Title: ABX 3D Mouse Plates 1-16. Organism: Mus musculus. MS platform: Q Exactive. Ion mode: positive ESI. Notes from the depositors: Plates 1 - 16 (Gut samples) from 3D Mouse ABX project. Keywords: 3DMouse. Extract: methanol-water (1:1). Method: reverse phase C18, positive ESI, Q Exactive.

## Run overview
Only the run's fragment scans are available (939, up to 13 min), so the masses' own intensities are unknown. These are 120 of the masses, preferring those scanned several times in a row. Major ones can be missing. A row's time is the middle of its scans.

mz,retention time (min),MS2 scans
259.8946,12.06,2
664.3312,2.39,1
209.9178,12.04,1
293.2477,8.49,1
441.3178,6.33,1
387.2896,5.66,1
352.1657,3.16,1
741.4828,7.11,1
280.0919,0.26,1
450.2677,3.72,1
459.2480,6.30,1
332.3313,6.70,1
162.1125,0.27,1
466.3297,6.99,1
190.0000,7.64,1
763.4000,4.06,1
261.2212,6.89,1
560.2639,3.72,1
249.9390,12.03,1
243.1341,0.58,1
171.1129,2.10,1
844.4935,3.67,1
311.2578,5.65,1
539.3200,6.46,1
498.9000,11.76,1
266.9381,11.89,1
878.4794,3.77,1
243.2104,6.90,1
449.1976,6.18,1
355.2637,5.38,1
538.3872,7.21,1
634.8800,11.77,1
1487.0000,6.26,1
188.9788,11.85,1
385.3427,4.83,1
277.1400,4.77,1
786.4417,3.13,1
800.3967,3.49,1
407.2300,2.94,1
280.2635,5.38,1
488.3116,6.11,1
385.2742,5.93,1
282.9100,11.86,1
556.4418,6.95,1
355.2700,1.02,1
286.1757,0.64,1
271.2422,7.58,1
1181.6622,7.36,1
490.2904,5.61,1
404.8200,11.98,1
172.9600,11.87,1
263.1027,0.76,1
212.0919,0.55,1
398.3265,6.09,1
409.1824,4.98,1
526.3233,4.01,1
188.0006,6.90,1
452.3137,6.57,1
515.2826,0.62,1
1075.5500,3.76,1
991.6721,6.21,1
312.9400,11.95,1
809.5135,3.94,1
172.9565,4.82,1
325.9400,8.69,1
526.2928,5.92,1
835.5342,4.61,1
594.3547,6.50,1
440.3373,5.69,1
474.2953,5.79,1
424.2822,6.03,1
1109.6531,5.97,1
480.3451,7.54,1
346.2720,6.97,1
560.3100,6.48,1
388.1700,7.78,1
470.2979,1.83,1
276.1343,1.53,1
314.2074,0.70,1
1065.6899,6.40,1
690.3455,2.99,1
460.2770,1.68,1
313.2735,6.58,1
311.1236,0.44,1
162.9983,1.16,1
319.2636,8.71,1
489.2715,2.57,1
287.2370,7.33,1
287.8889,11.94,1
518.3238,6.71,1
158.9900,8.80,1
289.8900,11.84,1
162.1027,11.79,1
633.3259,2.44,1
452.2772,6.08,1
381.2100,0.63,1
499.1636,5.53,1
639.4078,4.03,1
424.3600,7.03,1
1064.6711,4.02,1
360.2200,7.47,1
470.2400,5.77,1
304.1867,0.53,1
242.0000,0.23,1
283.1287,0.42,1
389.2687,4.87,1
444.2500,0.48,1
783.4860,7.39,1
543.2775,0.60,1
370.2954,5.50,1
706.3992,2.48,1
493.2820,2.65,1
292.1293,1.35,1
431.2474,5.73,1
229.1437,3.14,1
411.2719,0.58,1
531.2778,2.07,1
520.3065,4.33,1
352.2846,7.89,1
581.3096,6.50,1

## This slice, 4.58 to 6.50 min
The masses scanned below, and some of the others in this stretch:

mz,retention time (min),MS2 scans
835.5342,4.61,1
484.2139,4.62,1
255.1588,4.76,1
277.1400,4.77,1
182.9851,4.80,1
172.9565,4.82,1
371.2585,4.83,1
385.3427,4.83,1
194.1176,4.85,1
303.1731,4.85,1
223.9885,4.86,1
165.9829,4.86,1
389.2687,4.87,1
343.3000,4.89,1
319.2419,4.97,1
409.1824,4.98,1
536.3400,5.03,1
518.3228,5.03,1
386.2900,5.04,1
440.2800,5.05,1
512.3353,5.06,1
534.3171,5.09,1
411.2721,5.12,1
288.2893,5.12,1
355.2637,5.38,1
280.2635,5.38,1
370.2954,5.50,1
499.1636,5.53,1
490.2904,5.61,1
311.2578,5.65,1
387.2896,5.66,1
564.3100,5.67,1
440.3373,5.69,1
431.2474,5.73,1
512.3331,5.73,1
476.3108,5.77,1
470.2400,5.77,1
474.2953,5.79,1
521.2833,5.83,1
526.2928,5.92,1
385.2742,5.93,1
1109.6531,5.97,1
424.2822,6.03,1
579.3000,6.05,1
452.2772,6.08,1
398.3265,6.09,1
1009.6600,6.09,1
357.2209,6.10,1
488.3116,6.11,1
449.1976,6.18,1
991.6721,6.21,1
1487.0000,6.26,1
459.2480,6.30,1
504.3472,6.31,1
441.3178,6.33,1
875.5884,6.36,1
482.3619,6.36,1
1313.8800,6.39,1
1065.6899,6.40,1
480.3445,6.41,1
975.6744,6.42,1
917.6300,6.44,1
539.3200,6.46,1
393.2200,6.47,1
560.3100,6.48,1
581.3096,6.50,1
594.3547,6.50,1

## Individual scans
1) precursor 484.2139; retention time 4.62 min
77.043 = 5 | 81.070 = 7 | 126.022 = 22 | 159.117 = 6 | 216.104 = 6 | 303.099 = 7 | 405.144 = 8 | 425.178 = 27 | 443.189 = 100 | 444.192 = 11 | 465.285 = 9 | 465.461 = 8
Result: By mass alone: 159.117 C12H15+, 81.070 C6H9+. No formula scored well. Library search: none.

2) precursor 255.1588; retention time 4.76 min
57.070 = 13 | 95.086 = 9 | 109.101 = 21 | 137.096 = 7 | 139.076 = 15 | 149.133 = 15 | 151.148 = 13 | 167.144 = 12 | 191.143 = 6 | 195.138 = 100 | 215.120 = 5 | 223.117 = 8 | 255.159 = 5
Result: Mass differences fit C2H4O2 to 195.138, C6H10O4 to 109.101. Likely formula C14H22O4 ([M+H]+, ion C14H23O4+).

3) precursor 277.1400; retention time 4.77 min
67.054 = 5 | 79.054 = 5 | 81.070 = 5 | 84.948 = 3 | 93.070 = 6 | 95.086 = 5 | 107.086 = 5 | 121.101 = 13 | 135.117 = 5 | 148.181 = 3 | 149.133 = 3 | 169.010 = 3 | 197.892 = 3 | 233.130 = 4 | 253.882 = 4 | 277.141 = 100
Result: Appears at about the same time as scan 2, and together they fit one molecule, C14H22O4, as [M+H]+ there and [M+Na]+ here. So this ion is probably C14H22NaO4+.

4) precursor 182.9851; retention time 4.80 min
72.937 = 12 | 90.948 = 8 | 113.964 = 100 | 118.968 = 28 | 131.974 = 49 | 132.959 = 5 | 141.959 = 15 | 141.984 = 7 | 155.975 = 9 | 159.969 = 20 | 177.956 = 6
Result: Likely inorganic or metal-containing ion.

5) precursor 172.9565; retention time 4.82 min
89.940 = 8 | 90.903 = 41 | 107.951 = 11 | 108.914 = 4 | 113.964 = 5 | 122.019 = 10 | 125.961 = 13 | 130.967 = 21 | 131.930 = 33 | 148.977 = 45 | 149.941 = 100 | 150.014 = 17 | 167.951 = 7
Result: Likely inorganic or metal-containing ion.

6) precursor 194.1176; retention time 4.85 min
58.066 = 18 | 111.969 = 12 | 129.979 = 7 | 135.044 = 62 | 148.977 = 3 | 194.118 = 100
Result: Mass differences fit C3H9N to 135.044. Ion formula C11H16NO2+; adduct and structure open. A better scan would help confirm this.
Candidates for C11H16NO2 [M]+, with the chance of each: (4-carboxyphenyl)methyl-trimethylazanium, C[N+](C)(C)Cc1ccc(C(=O)O)cc1, p=47% | other, p=53%

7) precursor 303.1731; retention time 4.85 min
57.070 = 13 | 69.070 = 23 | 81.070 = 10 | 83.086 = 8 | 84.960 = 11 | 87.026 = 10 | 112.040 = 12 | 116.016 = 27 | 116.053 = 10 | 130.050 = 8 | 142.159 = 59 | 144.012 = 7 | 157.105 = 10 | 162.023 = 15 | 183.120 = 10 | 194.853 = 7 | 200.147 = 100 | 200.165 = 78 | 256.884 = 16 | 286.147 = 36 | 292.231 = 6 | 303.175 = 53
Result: Mass differences fit NH3 to 286.147. Likely 2-[(2-octyl-1,3-thiazolidine-4-carbonyl)amino]acetic acid, CCCCCCCCC1NC(C(=O)NCC(=O)O)CS1 or a close isomer (C14H26N2O3S, [M+H]+).

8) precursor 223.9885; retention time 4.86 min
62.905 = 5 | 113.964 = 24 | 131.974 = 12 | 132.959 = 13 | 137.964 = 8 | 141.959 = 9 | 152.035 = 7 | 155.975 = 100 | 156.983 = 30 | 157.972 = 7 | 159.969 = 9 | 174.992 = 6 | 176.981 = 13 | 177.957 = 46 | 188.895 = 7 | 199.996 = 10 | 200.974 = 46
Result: Likely inorganic or metal-containing ion.

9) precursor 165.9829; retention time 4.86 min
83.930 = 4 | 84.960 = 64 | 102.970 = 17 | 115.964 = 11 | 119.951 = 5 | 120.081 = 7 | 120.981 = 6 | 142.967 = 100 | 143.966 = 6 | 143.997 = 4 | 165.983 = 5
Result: Likely inorganic or metal-containing ion.

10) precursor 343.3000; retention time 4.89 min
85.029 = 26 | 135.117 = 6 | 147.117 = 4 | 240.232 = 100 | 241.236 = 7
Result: By mass alone: 135.117 C10H15+, 85.029 C4H5O2+. No formula scored well. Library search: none.

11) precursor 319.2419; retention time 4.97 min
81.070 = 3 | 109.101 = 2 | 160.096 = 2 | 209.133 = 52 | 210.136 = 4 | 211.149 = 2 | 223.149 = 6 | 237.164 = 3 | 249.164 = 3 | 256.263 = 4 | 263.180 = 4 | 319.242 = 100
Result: Ion formula probably C24H31+. A better scan would help confirm this.

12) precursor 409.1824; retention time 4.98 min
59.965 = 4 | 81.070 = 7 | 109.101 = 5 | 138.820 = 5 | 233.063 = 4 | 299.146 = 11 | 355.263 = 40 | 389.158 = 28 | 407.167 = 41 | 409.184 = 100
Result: By mass alone: 109.101 C8H13+, 81.070 C6H9+. No formula scored well. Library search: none.

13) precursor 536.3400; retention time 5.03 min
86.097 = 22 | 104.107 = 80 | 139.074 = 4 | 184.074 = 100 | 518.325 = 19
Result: By mass alone: 104.107 C5H14NO+, 86.097 C5H12N+. Ranked ion formulas (unconfirmed): C24H51NNaO10+, score 0.20. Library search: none.

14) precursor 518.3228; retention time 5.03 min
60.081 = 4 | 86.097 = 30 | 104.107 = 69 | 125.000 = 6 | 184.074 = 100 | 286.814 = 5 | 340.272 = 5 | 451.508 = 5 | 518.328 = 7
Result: Ion formula probably C24H50NNaO7P+. This ion alone may not settle the call.

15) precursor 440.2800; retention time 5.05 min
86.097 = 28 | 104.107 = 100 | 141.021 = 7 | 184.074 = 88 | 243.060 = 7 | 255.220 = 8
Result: Assigned product ions: 184.074 C5H15NO4P+, 104.107 C5H14NO+. Ion formula C20H43NO7P+; adduct and structure open. Likely class: Glycerophospholipids.

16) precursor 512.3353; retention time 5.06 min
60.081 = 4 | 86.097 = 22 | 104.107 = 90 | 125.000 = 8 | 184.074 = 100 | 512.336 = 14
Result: Assigned product ions: 184.074 C5H15NO4P+, 104.107 C5H14NO+, 86.097 C5H12N+. A weak lead: LPC 16:0;O, C24H50NO8P, [M+H]+.

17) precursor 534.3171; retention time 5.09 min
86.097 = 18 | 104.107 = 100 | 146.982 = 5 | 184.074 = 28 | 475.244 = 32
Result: Elutes with scan 16, and the two masses fit one molecule, C24H50NO8P, as [M+H]+ there and [M+Na]+ here. Mass differences fit C3H9N to 475.244. A weak lead: LPC 16:0;O, C24H50NO8P, [M+Na]+.

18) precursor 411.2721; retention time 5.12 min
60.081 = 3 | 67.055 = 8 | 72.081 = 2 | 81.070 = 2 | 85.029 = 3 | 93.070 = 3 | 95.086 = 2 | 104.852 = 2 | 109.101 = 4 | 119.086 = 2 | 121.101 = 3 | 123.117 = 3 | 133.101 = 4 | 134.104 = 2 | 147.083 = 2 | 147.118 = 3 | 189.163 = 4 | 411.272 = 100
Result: By mass alone: 133.101 C10H13+, 123.117 C9H15+, 109.101 C8H13+, 93.070 C7H9+, 67.055 C5H7+. No formula scored well. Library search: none.

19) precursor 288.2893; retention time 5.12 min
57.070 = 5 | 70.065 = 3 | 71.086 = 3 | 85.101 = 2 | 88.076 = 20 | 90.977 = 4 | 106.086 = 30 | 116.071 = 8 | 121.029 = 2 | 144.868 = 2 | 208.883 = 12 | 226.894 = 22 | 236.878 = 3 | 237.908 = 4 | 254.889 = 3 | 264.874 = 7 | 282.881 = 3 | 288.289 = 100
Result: Assigned ions: 85.101 C6H13+, 71.086 C5H11+, 57.070 C4H9+. Ion formula C17H38NO2+; adduct and structure open.

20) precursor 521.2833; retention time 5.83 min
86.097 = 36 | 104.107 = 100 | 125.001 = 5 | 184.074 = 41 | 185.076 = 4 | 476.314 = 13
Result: By mass alone: 104.107 C5H14NO+, 86.097 C5H12N+. Ranked ion formulas (unconfirmed): C25H42N2NaO8+, score 0.28. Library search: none.

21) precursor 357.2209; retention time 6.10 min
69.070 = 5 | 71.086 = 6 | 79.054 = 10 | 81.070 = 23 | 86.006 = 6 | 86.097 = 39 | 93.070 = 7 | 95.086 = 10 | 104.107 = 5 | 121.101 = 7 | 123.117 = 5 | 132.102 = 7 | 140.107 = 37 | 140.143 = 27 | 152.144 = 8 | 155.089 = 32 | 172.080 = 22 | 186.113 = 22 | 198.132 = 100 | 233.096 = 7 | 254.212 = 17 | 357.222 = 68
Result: Assigned product ions: 198.132 C11H20NS+, 86.097 C5H12N+. Ion formula probably C18H33N2O3S+.

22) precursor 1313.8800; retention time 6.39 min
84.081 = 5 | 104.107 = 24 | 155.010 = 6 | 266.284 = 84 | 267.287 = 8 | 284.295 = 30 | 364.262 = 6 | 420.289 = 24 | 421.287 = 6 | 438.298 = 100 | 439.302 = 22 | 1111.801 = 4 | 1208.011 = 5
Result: By mass alone: 104.107 C5H14NO+, 84.081 C5H10N+. No formula scored well. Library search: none.

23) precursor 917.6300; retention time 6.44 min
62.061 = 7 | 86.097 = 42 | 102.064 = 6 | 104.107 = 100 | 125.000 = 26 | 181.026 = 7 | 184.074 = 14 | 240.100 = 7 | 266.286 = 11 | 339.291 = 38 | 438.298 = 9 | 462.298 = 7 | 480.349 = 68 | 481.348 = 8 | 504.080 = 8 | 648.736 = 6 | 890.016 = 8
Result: By mass alone: 104.107 C5H14NO+, 86.097 C5H12N+, 62.061 C2H8NO+. No formula scored well. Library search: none.

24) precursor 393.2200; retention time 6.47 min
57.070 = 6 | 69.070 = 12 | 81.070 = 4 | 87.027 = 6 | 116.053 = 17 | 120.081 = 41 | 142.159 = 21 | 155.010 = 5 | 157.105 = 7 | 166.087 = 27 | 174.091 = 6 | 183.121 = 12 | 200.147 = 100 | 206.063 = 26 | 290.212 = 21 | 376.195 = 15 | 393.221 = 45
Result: Ranked ion formulas (unconfirmed): C21H33N2O3S+, score 0.73. Top candidate: [M+H]+ of C21H32N2O3S. If C21H33N2O3S+: peaks explained: 290.212 C18H28NO2+, 206.063 C11H12NOS+, 200.147 C11H22NS+, 166.087 C9H12NO2+, 142.159 C9H20N+, 120.081 C8H10N+. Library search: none.

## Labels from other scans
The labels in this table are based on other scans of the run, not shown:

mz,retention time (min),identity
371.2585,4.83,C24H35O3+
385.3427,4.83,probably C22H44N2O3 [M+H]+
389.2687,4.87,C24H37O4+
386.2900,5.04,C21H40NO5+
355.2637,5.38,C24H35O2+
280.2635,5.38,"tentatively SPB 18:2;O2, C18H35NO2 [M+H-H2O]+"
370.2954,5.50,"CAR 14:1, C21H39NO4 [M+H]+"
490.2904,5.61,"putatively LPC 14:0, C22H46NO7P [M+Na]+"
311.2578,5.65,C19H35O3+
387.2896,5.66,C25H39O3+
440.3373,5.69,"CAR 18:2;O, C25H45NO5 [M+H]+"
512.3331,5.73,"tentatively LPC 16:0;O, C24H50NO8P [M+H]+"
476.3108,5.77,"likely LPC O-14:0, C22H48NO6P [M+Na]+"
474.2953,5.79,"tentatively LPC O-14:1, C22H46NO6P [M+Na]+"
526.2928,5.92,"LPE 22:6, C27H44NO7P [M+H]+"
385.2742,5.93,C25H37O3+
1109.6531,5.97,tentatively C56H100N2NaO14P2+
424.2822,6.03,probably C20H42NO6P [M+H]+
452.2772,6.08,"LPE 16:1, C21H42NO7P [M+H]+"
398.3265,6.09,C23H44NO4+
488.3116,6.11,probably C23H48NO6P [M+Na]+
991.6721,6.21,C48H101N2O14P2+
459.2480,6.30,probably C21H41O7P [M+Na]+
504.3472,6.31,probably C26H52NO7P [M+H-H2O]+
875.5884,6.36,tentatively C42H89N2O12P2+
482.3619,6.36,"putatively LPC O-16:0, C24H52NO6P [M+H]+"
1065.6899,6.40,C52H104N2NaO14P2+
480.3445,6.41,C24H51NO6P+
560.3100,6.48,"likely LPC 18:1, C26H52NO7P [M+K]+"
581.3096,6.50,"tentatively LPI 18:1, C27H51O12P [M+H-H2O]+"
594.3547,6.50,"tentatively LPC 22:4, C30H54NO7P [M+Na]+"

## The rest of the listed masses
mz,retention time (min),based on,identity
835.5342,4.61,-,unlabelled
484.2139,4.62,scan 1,unlabelled
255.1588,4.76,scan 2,probably C14H22O4 [M+H]+
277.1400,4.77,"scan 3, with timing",probably [M+Na]+ of the molecule that gives 255.1588 (C14H22O4)
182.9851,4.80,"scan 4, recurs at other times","probably an inorganic or metal-containing ion (perhaps background, or a peak's tail)"
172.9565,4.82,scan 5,probably an inorganic or metal-containing ion
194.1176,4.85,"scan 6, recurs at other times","probably C11H16NO2+ (perhaps background, or a peak's tail)"
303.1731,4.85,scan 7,"likely 2-[(2-octyl-1,3-thiazolidine-4-carbonyl)amino]acetic acid or an isomer, C14H26N2O3S [M+H]+"
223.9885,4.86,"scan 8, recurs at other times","probably an inorganic or metal-containing ion (perhaps background, or a peak's tail)"
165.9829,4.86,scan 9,probably an inorganic or metal-containing ion
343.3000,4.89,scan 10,unlabelled
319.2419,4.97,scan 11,tentatively C24H31+
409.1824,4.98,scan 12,unlabelled
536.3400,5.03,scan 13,unlabelled
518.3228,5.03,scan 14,tentatively C24H50NNaO7P+
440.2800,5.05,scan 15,C20H43NO7P+
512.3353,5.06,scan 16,"tentatively LPC 16:0;O, C24H50NO8P [M+H]+"
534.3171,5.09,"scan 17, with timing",probably [M+Na]+ of the molecule that gives 512.3353 (tentatively LPC 16:0;O)
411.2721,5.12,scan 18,unlabelled
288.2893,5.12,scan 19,probably C17H38NO2+
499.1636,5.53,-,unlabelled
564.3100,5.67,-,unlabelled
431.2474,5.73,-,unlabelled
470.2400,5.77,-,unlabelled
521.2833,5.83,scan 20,unlabelled
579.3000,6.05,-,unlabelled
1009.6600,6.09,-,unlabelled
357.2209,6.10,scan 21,tentatively C18H33N2O3S+
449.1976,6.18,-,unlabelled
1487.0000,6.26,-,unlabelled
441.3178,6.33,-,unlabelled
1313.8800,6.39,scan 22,unlabelled
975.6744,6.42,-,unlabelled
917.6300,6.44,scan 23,unlabelled
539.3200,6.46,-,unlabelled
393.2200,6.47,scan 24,unlabelled

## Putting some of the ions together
- At 4.76 min, 2 masses probably come from one molecule, C14H22O4: 255.1588 [M+H]+ and 277.1400 [M+Na]+.
- At 5.06 min, 2 masses probably come from one molecule, tentatively LPC 16:0;O (C24H50NO8P): 512.3353 [M+H]+ and 534.3171 [M+Na]+.